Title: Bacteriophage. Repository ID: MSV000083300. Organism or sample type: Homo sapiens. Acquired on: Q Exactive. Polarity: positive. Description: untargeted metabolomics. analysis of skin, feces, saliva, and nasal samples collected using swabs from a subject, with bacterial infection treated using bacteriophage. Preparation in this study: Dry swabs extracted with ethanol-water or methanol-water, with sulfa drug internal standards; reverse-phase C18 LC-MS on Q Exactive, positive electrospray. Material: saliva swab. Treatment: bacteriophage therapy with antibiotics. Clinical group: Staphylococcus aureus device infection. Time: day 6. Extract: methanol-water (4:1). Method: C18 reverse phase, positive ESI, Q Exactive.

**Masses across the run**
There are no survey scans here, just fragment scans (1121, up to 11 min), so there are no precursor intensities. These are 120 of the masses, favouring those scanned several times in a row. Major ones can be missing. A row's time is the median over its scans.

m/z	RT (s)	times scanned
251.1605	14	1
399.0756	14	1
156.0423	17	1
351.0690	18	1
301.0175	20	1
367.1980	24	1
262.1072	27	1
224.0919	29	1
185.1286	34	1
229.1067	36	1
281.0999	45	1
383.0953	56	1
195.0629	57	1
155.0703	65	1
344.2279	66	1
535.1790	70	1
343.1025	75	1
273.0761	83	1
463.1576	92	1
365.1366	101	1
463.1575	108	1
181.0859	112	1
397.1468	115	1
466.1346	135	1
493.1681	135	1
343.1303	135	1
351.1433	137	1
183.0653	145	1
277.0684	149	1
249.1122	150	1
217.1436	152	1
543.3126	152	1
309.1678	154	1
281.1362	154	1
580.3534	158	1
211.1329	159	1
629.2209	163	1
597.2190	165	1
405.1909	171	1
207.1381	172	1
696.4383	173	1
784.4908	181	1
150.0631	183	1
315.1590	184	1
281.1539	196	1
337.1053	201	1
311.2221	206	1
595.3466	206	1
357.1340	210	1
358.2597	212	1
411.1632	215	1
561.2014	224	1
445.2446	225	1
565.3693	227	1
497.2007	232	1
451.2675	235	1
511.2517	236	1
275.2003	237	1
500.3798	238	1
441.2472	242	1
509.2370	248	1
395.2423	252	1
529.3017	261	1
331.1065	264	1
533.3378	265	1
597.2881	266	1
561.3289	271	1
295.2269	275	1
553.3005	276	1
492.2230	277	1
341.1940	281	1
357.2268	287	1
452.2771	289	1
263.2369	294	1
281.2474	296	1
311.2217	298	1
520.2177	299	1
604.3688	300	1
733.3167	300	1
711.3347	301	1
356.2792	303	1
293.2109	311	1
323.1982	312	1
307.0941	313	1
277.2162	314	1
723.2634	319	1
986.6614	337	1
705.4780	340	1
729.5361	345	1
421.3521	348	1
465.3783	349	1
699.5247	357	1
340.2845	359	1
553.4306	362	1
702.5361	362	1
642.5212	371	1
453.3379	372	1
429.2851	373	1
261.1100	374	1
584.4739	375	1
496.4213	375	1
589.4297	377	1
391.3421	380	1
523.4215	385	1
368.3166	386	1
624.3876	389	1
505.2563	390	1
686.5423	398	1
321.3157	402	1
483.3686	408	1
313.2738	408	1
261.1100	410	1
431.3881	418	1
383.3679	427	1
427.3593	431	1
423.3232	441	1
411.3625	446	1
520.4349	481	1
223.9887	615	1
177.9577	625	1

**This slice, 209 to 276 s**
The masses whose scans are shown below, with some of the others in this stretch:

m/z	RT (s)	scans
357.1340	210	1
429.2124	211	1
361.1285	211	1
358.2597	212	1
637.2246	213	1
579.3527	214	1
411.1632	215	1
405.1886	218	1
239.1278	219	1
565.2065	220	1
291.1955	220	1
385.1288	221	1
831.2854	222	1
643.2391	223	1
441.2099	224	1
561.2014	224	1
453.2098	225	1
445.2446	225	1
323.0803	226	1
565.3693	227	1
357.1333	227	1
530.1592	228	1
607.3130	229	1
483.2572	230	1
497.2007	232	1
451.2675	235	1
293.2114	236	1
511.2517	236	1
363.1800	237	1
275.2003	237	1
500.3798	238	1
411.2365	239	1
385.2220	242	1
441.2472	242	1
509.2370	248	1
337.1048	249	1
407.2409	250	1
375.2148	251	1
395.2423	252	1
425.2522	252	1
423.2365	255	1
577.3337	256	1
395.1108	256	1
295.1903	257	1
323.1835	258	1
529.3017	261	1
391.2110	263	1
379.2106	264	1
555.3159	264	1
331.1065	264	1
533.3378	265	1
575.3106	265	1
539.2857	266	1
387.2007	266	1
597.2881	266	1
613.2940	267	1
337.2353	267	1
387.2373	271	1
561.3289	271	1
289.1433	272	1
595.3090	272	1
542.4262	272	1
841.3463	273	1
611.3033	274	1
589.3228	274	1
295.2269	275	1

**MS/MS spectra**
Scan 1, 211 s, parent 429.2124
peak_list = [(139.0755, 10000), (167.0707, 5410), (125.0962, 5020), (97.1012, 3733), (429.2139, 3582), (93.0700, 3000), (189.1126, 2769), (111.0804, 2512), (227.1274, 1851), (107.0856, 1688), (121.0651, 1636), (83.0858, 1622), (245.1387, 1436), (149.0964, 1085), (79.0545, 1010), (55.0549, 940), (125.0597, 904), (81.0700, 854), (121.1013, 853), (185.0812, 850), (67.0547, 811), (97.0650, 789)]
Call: Composition C21H33O9+; not identified further. Estimated probability 0.95.
Peak assignments: 429.2139: C21H33O9+ precursor; 245.1387: C12H21O5+ loss of C9H12O4; 227.1274: C12H19O4+; 189.1126: C9H17O4+; 185.0812: C9H13O4+; 167.0707: C9H11O3+; 149.0964: C10H13O+; 139.0755: C8H11O2+; 125.0962: C8H13O+; 125.0597: C7H9O2+; 121.1013: C9H13+; 121.0651: C8H9O+; 111.0804: C7H11O+; 107.0856: C8H11+; 97.1012: C7H13+; 97.0650: C6H9O+; 93.0700: C7H9+; 83.0858: C6H11+; 81.0700: C6H9+; 79.0545: C6H7+; 67.0547: C5H7+; 55.0549: C4H7+

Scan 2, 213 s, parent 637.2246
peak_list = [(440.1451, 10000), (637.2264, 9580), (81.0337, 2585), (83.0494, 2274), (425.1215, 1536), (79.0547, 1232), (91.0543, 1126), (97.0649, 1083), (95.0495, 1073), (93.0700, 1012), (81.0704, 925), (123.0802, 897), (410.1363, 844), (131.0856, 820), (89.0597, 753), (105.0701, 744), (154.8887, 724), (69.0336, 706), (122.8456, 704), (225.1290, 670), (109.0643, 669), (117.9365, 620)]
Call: By mass alone: 131.0856 C10H11+, 123.0802 C8H11O+, 105.0701 C8H9+, 97.0649 C6H9O+, 95.0495 C6H7O+, 93.0700 C7H9+, 91.0543 C7H7+, 89.0597 C4H9O2+, 83.0494 C5H7O+, 81.0704 C6H9+, 81.0337 C5H5O+, 79.0547 C6H7+, 69.0336 C4H5O+. Tentative formulas, best first: C32H38NaO12+, score 0.12.

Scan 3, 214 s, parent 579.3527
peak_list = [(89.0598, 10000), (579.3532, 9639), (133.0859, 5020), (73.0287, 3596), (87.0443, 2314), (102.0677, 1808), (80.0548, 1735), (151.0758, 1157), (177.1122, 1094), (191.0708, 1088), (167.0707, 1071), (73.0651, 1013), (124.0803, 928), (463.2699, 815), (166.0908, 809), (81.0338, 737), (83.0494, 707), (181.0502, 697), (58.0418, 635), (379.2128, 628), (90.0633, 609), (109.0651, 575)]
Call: Best formula C32H50O9 as [M+H]+; not identified further.
Peak assignments: 579.3532: C32H51O9+ precursor; 463.2699: C26H39O7+ loss of C6H12O2; 379.2128: C21H31O6+; 191.0708: C11H11O3+; 181.0502: C9H9O4+; 167.0707: C9H11O3+; 151.0758: C9H11O2+; 109.0651: C7H9O+; 87.0443: C4H7O2+; 83.0494: C5H7O+; 81.0338: C5H5O+; 73.0651: C4H9O+; 73.0287: C3H5O2+

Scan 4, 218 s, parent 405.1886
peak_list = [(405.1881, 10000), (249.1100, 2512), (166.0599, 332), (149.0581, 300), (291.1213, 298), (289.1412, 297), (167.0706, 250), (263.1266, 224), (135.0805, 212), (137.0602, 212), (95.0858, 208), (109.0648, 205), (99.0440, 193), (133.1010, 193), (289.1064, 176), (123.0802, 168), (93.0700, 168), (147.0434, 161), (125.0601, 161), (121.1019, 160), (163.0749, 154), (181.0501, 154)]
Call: Ion C20H30NaO7+, likely [M+Na]+ of C20H30O7; structure open. Estimated probability 0.90.
Structure candidates for C20H30O7 [M+Na]+, most likely first: Botcinin I, CCCCC(=O)C=CC(=O)OC1C(C)OC2(C)C(O)C(C)C(=O)OC2C1C (24%); not listed (76%)
Peak assignments: 405.1881: C20H30NaO7+ precursor; 291.1213: C14H20NaO5+ loss of C6H10O2; 289.1412: C15H22NaO4+ loss of C5H8O3; 249.1100: C12H18NaO4+ loss of C8H12O3; 181.0501: C9H9O4+; 167.0706: C9H11O3+; 163.0749: C10H11O2+; 149.0581: C7H10NaO2+; 147.0434: C9H7O2+; 137.0602: C8H9O2+; 135.0805: C9H11O+; 133.1010: C10H13+; 125.0601: C7H9O2+; 123.0802: C8H11O+; 121.1019: C9H13+; 109.0648: C7H9O+; 99.0440: C5H7O2+; 95.0858: C7H11+; 93.0700: C7H9+

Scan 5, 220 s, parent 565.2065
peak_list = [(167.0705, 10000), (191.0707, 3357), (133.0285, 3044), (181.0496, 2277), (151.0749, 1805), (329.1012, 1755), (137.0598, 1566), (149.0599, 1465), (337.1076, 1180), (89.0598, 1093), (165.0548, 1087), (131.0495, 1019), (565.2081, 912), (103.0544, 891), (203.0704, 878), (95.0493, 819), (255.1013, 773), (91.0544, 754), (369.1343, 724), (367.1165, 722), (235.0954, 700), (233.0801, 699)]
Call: Composition C31H33O10+; not identified further. Estimated probability 0.93.
Peak assignments: 565.2081: C31H33O10+ precursor; 369.1343: C21H21O6+ loss of C10H12O4; 337.1076: C20H17O5+; 329.1012: C18H17O6+; 255.1013: C16H15O3+; 233.0801: C13H13O4+; 203.0704: C12H11O3+; 191.0707: C11H11O3+; 181.0496: C9H9O4+; 167.0705: C9H11O3+; 165.0548: C9H9O3+; 151.0749: C9H11O2+; 149.0599: C9H9O2+; 137.0598: C8H9O2+; 133.0285: C8H5O2+; 131.0495: C9H7O+; 103.0544: C8H7+; 95.0493: C6H7O+; 91.0544: C7H7+; 89.0598: C4H9O2+

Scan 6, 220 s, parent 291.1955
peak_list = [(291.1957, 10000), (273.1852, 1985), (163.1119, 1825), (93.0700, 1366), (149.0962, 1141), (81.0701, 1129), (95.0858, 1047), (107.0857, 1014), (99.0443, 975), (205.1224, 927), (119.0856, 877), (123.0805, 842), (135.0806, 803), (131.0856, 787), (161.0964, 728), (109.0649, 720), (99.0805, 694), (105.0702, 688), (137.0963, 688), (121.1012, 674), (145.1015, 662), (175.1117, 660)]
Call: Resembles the [M+H]+ spectrum of Isopetasol (CC(C)=C1CC2(C)C(=CC1=O)CCC(O)C2C, m/z 235.1693); the precursor differs by +C3H4O. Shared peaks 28, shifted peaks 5. That gives C18H26O3 ([M+H]+). The scaffold is a hypothesis.
Peak assignments: 291.1957: C18H27O3+ precursor; 273.1852: C18H25O2+ loss of H2O; 205.1224: C13H17O2+ loss of C5H10O; 175.1117: C12H15O+ loss of C6H12O2; 163.1119: C11H15O+ loss of C7H12O2; 161.0964: C11H13O+ loss of C7H14O2; 149.0962: C10H13O+ loss of C8H14O2; 145.1015: C11H13+ loss of C7H14O3; 137.0963: C9H13O+ loss of C9H14O2; 135.0806: C9H11O+ loss of C9H16O2; 131.0856: C10H11+ loss of C8H16O3; 123.0805: C8H11O+ loss of C10H16O2; 121.1012: C9H13+ loss of C9H14O3; 119.0856: C9H11+ loss of C9H16O3; 109.0649: C7H9O+ loss of C11H18O2; 107.0857: C8H11+ loss of C10H16O3; 105.0702: C8H9+ loss of C10H18O3; 99.0443: C5H7O2+ loss of C13H20O; 95.0858: C7H11+ loss of C11H16O3; 93.0700: C7H9+ loss of C11H18O3; 81.0701: C6H9+

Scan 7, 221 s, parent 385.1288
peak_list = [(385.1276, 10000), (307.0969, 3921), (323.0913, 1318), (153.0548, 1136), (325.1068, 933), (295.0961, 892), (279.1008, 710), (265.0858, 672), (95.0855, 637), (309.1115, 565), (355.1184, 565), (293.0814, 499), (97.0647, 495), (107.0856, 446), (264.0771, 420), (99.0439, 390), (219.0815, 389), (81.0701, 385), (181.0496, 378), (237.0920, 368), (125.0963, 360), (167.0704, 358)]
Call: Composition C21H21O7+; not identified further. Estimated probability 1.00.
Peak assignments: 385.1276: C21H21O7+ precursor; 355.1184: C20H19O6+ loss of CH2O; 325.1068: C19H17O5+ loss of C2H4O2; 323.0913: C19H15O5+ loss of C2H6O2; 309.1115: C19H17O4+ loss of C2H4O3; 307.0969: C19H15O4+ loss of C2H6O3; 295.0961: C18H15O4+ loss of C3H6O3; 293.0814: C18H13O4+ loss of C3H8O3; 279.1008: C18H15O3+ loss of C3H6O4; 265.0858: C17H13O3+ loss of C4H8O4; 237.0920: C16H13O2+ loss of C5H8O5; 219.0815: C16H11O+ loss of C5H10O6; 181.0496: C9H9O4+; 167.0704: C9H11O3+; 153.0548: C8H9O3+; 125.0963: C8H13O+; 107.0856: C8H11+; 99.0439: C5H7O2+; 97.0647: C6H9O+; 95.0855: C7H11+; 81.0701: C6H9+

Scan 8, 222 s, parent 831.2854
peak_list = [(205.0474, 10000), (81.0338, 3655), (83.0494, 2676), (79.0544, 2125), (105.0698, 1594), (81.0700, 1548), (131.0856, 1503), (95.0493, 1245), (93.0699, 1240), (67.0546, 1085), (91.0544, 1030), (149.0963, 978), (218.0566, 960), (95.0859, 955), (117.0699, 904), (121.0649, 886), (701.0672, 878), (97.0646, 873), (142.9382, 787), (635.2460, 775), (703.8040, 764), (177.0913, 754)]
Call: By mass alone: 149.0963 C10H13O+, 131.0856 C10H11+, 121.0649 C8H9O+, 117.0699 C9H9+, 105.0698 C8H9+, 97.0646 C6H9O+, 95.0859 C7H11+, 95.0493 C6H7O+, 93.0699 C7H9+, 91.0544 C7H7+, 83.0494 C5H7O+, 81.0700 C6H9+, 81.0338 C5H5O+, 79.0544 C6H7+, 67.0546 C5H7+.

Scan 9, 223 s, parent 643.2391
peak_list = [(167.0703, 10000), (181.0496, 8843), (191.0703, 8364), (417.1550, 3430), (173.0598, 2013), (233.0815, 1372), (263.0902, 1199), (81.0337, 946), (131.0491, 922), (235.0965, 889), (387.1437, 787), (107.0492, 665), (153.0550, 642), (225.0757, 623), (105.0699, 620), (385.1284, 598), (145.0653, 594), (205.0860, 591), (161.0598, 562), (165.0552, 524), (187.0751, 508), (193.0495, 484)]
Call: Ion C33H39O13+, likely [M+H]+ of C33H38O13; structure open. Estimated probability 0.88. Class: Furanoid lignans.
Peak assignments: 417.1550: C22H25O8+; 387.1437: C21H23O7+; 385.1284: C21H21O7+; 235.0965: C13H15O4+; 233.0815: C13H13O4+; 225.0757: C11H13O5+; 205.0860: C12H13O3+; 193.0495: C10H9O4+; 191.0703: C11H11O3+; 187.0751: C12H11O2+; 181.0496: C9H9O4+; 173.0598: C11H9O2+; 167.0703: C9H11O3+; 165.0552: C9H9O3+; 161.0598: C10H9O2+; 153.0550: C8H9O3+; 145.0653: C10H9O+; 131.0491: C9H7O+; 107.0492: C7H7O+; 105.0699: C8H9+; 81.0337: C5H5O+

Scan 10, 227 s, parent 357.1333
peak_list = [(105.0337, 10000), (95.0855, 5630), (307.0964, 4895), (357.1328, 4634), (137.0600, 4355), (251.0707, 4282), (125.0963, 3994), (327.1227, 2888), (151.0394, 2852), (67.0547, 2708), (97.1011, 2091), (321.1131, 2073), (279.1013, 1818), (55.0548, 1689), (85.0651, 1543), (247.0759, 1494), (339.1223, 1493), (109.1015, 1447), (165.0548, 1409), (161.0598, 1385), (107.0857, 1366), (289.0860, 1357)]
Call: Composition C20H21O6+; not identified further. Estimated probability 1.00.
Peak assignments: 357.1328: C20H21O6+ precursor; 339.1223: C20H19O5+ loss of H2O; 327.1227: C19H19O5+ loss of CH2O; 321.1131: C20H17O4+ loss of 2 H2O; 307.0964: C19H15O4+; 289.0860: C19H13O3+; 279.1013: C18H15O3+ loss of C2H6O3; 251.0707: C16H11O3+ loss of C4H10O3; 247.0759: C17H11O2+; 165.0548: C9H9O3+ loss of C11H12O3; 161.0598: C10H9O2+ loss of C10H12O4; 151.0394: C8H7O3+; 137.0600: C8H9O2+; 125.0963: C8H13O+; 109.1015: C8H13+; 107.0857: C8H11+; 105.0337: C7H5O+; 97.1011: C7H13+; 95.0855: C7H11+; 85.0651: C5H9O+; 67.0547: C5H7+; 55.0548: C4H7+

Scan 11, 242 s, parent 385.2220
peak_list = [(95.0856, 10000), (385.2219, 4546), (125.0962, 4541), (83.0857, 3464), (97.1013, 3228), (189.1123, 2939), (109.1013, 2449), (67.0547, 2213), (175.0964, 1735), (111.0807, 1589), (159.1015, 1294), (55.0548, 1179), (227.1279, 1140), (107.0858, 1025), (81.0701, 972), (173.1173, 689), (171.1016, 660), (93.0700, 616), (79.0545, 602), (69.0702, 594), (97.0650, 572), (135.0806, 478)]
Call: Formula only (level 4): ion C20H33O7+; adduct uncertain.
Peak assignments: 385.2219: C20H33O7+ precursor; 227.1279: C12H19O4+ loss of C8H14O3; 189.1123: C9H17O4+ loss of C11H16O3; 175.0964: C8H15O4+; 173.1173: C9H17O3+; 171.1016: C9H15O3+; 159.1015: C8H15O3+; 135.0806: C9H11O+; 125.0962: C8H13O+; 111.0807: C7H11O+; 109.1013: C8H13+; 107.0858: C8H11+; 97.1013: C7H13+; 97.0650: C6H9O+; 95.0856: C7H11+; 93.0700: C7H9+; 83.0857: C6H11+; 81.0701: C6H9+; 79.0545: C6H7+; 69.0702: C5H9+; 67.0547: C5H7+; 55.0548: C4H7+

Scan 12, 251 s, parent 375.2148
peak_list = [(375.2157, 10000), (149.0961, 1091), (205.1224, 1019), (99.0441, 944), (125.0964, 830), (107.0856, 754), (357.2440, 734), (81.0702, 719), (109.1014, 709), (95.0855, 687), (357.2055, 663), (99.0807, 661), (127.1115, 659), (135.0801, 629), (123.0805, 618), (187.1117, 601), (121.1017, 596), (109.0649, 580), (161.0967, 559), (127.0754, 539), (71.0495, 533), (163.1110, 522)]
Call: Composition C20H32NaO5+; not identified further. Another ion of the same compound would help confirm this. Estimated probability 0.97.
Peak assignments: 375.2157: C20H32NaO5+ precursor; 205.1224: C13H17O2+ loss of C7H15NaO3; 187.1117: C13H15O+; 163.1110: C11H15O+; 161.0967: C11H13O+; 149.0961: C10H13O+; 135.0801: C9H11O+; 127.1115: C8H15O+; 127.0754: C7H11O2+; 125.0964: C8H13O+; 123.0805: C8H11O+; 121.1017: C9H13+; 109.1014: C8H13+; 109.0649: C7H9O+; 107.0856: C8H11+; 99.0807: C6H11O+; 99.0441: C5H7O2+; 95.0855: C7H11+; 81.0702: C6H9+; 71.0495: C4H7O+

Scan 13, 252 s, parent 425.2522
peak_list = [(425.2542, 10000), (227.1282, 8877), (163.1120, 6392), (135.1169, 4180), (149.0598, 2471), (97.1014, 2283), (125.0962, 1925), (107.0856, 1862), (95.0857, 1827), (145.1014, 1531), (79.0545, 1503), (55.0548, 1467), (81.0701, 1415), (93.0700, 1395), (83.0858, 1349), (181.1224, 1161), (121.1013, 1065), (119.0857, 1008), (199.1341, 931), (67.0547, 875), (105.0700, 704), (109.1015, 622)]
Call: Ion C23H37O7+, likely [M+H]+ of C23H36O7; structure open. Estimated probability 0.75.
Peak assignments: 425.2542: C23H37O7+ precursor; 227.1282: C12H19O4+ loss of C11H18O3; 181.1224: C11H17O2+; 163.1120: C11H15O+; 149.0598: C9H9O2+; 145.1014: C11H13+; 135.1169: C10H15+; 125.0962: C8H13O+; 121.1013: C9H13+; 119.0857: C9H11+; 109.1015: C8H13+; 107.0856: C8H11+; 105.0700: C8H9+; 97.1014: C7H13+; 95.0857: C7H11+; 93.0700: C7H9+; 83.0858: C6H11+; 81.0701: C6H9+; 79.0545: C6H7+; 67.0547: C5H7+; 55.0548: C4H7+

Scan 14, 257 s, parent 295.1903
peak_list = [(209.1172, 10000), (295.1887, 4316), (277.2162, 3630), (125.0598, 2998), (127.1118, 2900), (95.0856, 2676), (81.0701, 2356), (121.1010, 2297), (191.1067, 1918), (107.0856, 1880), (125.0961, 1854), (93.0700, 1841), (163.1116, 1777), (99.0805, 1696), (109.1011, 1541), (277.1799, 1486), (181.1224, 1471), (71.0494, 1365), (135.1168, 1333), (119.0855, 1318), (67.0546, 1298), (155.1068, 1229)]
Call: Ion C17H27O4+, likely [M+H]+ of C17H26O4; structure open. Estimated probability 0.85.
Peak assignments: 295.1887: C17H27O4+ precursor; 277.1799: C17H25O3+ loss of H2O; 209.1172: C12H17O3+ loss of C5H10O; 191.1067: C12H15O2+ loss of C5H12O2; 181.1224: C11H17O2+ loss of C6H10O2; 163.1116: C11H15O+ loss of C6H12O3; 155.1068: C9H15O2+ loss of C8H12O2; 135.1168: C10H15+ loss of C7H12O4; 127.1118: C8H15O+ loss of C9H12O3; 125.0961: C8H13O+ loss of C9H14O3; 125.0598: C7H9O2+ loss of C10H18O2; 121.1010: C9H13+ loss of C8H14O4; 119.0855: C9H11+ loss of C8H16O4; 109.1011: C8H13+ loss of C9H14O4; 107.0856: C8H11+ loss of C9H16O4; 99.0805: C6H11O+ loss of C11H16O3; 95.0856: C7H11+; 93.0700: C7H9+; 81.0701: C6H9+; 71.0494: C4H7O+; 67.0546: C5H7+

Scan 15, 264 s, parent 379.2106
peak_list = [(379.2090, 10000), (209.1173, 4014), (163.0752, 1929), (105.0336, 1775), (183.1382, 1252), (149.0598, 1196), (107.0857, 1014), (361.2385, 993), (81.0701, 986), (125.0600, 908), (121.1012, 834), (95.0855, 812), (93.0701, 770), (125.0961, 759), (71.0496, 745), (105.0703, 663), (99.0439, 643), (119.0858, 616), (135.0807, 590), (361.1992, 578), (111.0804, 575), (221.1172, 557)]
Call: Losses from the precursor: H2O to 361.1992. Tentative formulas, best first: C21H31O6+, score 0.77. Top candidate: [M+H]+ of C21H30O6. Assuming C21H31O6+: fragment formulas: 221.1172 C13H17O3+, 209.1173 C12H17O3+, 183.1382 C11H19O2+, 163.0752 C10H11O2+, 149.0598 C9H9O2+, 135.0807 C9H11O+, 125.0961 C8H13O+, 125.0600 C7H9O2+, 121.1012 C9H13+, 119.0858 C9H11+, 111.0804 C7H11O+, 107.0857 C8H11+, 105.0703 C8H9+, 105.0336 C7H5O+, 99.0439 C5H7O2+, 95.0855 C7H11+, 93.0701 C7H9+, 81.0701 C6H9+, 71.0496 C4H7O+.

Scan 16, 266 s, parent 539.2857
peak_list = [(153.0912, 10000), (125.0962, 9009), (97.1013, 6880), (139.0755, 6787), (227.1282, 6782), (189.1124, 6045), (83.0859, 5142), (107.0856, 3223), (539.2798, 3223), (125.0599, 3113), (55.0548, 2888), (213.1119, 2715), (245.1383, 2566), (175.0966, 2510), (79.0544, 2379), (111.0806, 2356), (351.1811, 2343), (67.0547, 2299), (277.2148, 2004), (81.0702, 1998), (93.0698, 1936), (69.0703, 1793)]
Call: Composition C28H43O10+; not identified further. Estimated probability 0.93.
Peak assignments: 539.2798: C28H43O10+ precursor; 351.1811: C19H27O6+ loss of C9H16O4; 245.1383: C12H21O5+; 227.1282: C12H19O4+; 213.1119: C11H17O4+; 189.1124: C9H17O4+; 175.0966: C8H15O4+; 153.0912: C9H13O2+; 139.0755: C8H11O2+; 125.0962: C8H13O+; 125.0599: C7H9O2+; 111.0806: C7H11O+; 107.0856: C8H11+; 97.1013: C7H13+; 93.0698: C7H9+; 83.0859: C6H11+; 81.0702: C6H9+; 79.0544: C6H7+; 69.0703: C5H9+; 67.0547: C5H7+; 55.0548: C4H7+

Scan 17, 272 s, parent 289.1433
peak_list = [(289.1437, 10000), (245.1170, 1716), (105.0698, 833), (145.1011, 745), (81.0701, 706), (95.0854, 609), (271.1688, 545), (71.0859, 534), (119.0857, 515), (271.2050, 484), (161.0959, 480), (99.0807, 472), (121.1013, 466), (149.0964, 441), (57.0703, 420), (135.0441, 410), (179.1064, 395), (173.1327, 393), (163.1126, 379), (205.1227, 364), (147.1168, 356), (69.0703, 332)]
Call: Composition C17H21O4+; not identified further. Estimated probability 0.96.
Peak assignments: 289.1437: C17H21O4+ precursor; 245.1170: C15H17O3+ loss of C2H4O; 205.1227: C13H17O2+ loss of C4H4O2; 179.1064: C11H15O2+ loss of C6H6O2; 173.1327: C13H17+ loss of C4H4O4; 163.1126: C11H15O+ loss of C6H6O3; 161.0959: C11H13O+ loss of C6H8O3; 149.0964: C10H13O+ loss of C7H8O3; 147.1168: C11H15+ loss of C6H6O4; 145.1011: C11H13+ loss of C6H8O4; 135.0441: C8H7O2+ loss of C9H14O2; 121.1013: C9H13+ loss of C8H8O4; 119.0857: C9H11+ loss of C8H10O4; 105.0698: C8H9+ loss of C9H12O4; 99.0807: C6H11O+ loss of C11H10O3; 95.0854: C7H11+ loss of C10H10O4; 81.0701: C6H9+; 71.0859: C5H11+; 69.0703: C5H9+; 57.0703: C4H9+

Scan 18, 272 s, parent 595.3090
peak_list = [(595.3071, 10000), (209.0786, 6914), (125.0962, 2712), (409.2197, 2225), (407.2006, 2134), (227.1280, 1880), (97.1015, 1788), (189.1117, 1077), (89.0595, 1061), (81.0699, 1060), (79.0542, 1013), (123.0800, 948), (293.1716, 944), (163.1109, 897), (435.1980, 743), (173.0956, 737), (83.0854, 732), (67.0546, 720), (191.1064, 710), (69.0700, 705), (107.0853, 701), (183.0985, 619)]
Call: By mass alone: 125.0962 C8H13O+, 107.0853 C8H11+, 97.1015 C7H13+, 89.0595 C4H9O2+, 83.0854 C6H11+, 81.0699 C6H9+, 79.0542 C6H7+, 69.0700 C5H9+, 67.0546 C5H7+. Commonly read as 89.0595 (polyethylene glycol unit), though other structures fit.

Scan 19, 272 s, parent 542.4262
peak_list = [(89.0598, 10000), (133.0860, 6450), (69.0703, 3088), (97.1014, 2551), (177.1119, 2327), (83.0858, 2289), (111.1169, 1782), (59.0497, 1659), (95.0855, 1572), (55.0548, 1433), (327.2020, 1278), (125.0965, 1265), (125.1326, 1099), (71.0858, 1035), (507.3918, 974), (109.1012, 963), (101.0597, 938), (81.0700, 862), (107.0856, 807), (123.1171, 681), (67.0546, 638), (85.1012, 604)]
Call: Ion C27H60NO9+, likely [M+NH4]+ of C27H56O9; structure open. Estimated probability 0.97. Class: Organooxygen compounds.
Structure candidates for C27H56O9 [M+NH4]+, most likely first: CCCCCCCCCCCC(O)COCCOCCOCCOCCOCCOCCOCCO (in silico) (9%); CCCCCCCCCCCCOCOCCOCCOCCOCCOCCOCCOCCO (5%); not listed (86%)
Peak assignments: 327.2020: C14H31O8+; 177.1119: C8H17O4+; 133.0860: C6H13O3+; 125.1326: C9H17+; 125.0965: C8H13O+; 123.1171: C9H15+; 111.1169: C8H15+; 109.1012: C8H13+; 107.0856: C8H11+; 101.0597: C5H9O2+; 97.1014: C7H13+; 95.0855: C7H11+; 89.0598: C4H9O2+; 85.1012: C6H13+; 83.0858: C6H11+; 81.0700: C6H9+; 71.0858: C5H11+; 69.0703: C5H9+; 67.0546: C5H7+; 59.0497: C3H7O+; 55.0548: C4H7+

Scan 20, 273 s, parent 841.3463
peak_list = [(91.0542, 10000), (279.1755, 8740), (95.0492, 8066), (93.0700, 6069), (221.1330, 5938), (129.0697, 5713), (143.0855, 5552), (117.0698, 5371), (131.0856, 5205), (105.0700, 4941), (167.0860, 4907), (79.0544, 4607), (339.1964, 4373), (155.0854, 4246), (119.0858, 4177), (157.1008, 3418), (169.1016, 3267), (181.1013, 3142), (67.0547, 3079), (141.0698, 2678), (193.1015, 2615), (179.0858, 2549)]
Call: By mass alone: 169.1016 C13H13+, 167.0860 C13H11+, 157.1008 C12H13+, 155.0854 C12H11+, 143.0855 C11H11+, 141.0698 C11H9+, 131.0856 C10H11+, 129.0697 C10H9+, 119.0858 C9H11+, 117.0698 C9H9+, 105.0700 C8H9+, 95.0492 C6H7O+, 93.0700 C7H9+, 91.0542 C7H7+, 79.0544 C6H7+, 67.0547 C5H7+. Commonly read as 91.0542 (benzyl or tropylium), though other structures fit.

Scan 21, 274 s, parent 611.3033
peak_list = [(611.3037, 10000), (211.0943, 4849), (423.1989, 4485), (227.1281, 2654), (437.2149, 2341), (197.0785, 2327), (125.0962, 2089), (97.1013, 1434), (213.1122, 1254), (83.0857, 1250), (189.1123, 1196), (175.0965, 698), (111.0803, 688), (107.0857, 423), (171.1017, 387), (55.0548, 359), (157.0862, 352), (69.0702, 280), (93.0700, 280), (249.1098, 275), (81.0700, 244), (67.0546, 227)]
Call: Best ion formula, uncertain: C29H48NaO12+.
Peak assignments: 611.3037: C29H48NaO12+ precursor; 437.2149: C21H34NaO8+ loss of C8H14O4; 423.1989: C20H32NaO8+ loss of C9H16O4; 249.1098: C12H18NaO4+; 227.1281: C12H19O4+; 213.1122: C11H17O4+; 211.0943: C9H16NaO4+; 197.0785: C8H14NaO4+; 189.1123: C9H17O4+; 175.0965: C8H15O4+; 171.1017: C9H15O3+; 157.0862: C8H13O3+; 125.0962: C8H13O+; 111.0803: C7H11O+; 107.0857: C8H11+; 97.1013: C7H13+; 93.0700: C7H9+; 83.0857: C6H11+; 81.0700: C6H9+; 69.0702: C5H9+; 67.0546: C5H7+; 55.0548: C4H7+

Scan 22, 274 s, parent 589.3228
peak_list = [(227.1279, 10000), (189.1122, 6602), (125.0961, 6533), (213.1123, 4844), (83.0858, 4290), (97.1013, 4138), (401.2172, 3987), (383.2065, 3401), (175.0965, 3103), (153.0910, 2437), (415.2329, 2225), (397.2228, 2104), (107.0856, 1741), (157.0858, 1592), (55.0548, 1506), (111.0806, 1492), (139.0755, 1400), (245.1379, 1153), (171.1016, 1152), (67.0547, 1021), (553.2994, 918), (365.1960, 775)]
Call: Best ion formula, uncertain: C29H49O12+.
Peak assignments: 553.2994: C29H45O10+ loss of 2 H2O; 415.2329: C21H35O8+ loss of C8H14O4; 401.2172: C20H33O8+ loss of C9H16O4; 397.2228: C21H33O7+ loss of C8H16O5; 383.2065: C20H31O7+; 365.1960: C20H29O6+; 245.1379: C12H21O5+; 227.1279: C12H19O4+; 213.1123: C11H17O4+; 189.1122: C9H17O4+; 175.0965: C8H15O4+; 171.1016: C9H15O3+; 157.0858: C8H13O3+; 153.0910: C9H13O2+; 139.0755: C8H11O2+; 125.0961: C8H13O+; 111.0806: C7H11O+; 107.0856: C8H11+; 97.1013: C7H13+; 83.0858: C6H11+; 67.0547: C5H7+; 55.0548: C4H7+

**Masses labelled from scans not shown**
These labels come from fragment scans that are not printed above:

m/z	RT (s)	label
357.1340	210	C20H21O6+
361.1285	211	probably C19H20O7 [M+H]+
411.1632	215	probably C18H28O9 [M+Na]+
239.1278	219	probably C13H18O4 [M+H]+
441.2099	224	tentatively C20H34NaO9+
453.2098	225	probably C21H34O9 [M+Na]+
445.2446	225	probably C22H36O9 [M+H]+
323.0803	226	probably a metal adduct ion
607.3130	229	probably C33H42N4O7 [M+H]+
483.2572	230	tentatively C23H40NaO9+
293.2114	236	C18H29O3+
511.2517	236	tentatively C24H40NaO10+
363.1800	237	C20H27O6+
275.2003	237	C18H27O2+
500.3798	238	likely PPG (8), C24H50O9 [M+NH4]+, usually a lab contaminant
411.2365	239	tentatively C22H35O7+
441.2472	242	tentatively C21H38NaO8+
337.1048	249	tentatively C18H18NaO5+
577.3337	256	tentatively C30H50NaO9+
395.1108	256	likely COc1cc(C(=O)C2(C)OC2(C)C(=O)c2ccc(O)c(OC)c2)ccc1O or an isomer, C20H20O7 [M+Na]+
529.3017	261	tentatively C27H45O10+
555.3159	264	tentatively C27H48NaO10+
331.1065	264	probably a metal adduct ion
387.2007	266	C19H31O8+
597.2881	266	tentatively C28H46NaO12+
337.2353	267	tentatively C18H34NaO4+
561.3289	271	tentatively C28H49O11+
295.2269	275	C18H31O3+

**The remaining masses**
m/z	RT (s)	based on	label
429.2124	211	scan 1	C21H33O9+
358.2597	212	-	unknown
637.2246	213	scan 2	unknown
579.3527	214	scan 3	probably C32H50O9 [M+H]+
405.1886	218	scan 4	probably C20H30O7 [M+Na]+
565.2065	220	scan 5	C31H33O10+
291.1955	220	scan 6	probably C18H26O3 [M+H]+
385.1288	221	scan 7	C21H21O7+
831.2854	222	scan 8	unknown
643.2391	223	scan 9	probably C33H38O13 [M+H]+
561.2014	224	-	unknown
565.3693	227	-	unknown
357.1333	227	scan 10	C20H21O6+
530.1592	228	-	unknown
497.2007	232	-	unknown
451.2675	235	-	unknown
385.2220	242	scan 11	C20H33O7+
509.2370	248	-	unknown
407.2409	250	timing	probably [M+H-H2O]+ of the molecule that gives 425.2522 (C23H36O7)
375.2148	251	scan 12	probably C20H32NaO5+
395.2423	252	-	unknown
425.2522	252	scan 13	probably C23H36O7 [M+H]+
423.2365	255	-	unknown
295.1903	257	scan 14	probably C17H26O4 [M+H]+
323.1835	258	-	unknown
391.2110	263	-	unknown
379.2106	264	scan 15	unknown
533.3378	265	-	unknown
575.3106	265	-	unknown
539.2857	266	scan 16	C28H43O10+
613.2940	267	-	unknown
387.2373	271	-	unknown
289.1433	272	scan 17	C17H21O4+
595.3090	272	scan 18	unknown
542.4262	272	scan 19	probably C27H56O9 [M+NH4]+
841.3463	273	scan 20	unknown
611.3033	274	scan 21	tentatively C29H48NaO12+
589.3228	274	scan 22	tentatively C29H49O12+

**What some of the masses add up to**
- At 252 s, 2 masses probably come from one molecule, C23H36O7: 425.2522 [M+H]+ and 407.2409 [M+H-H2O]+.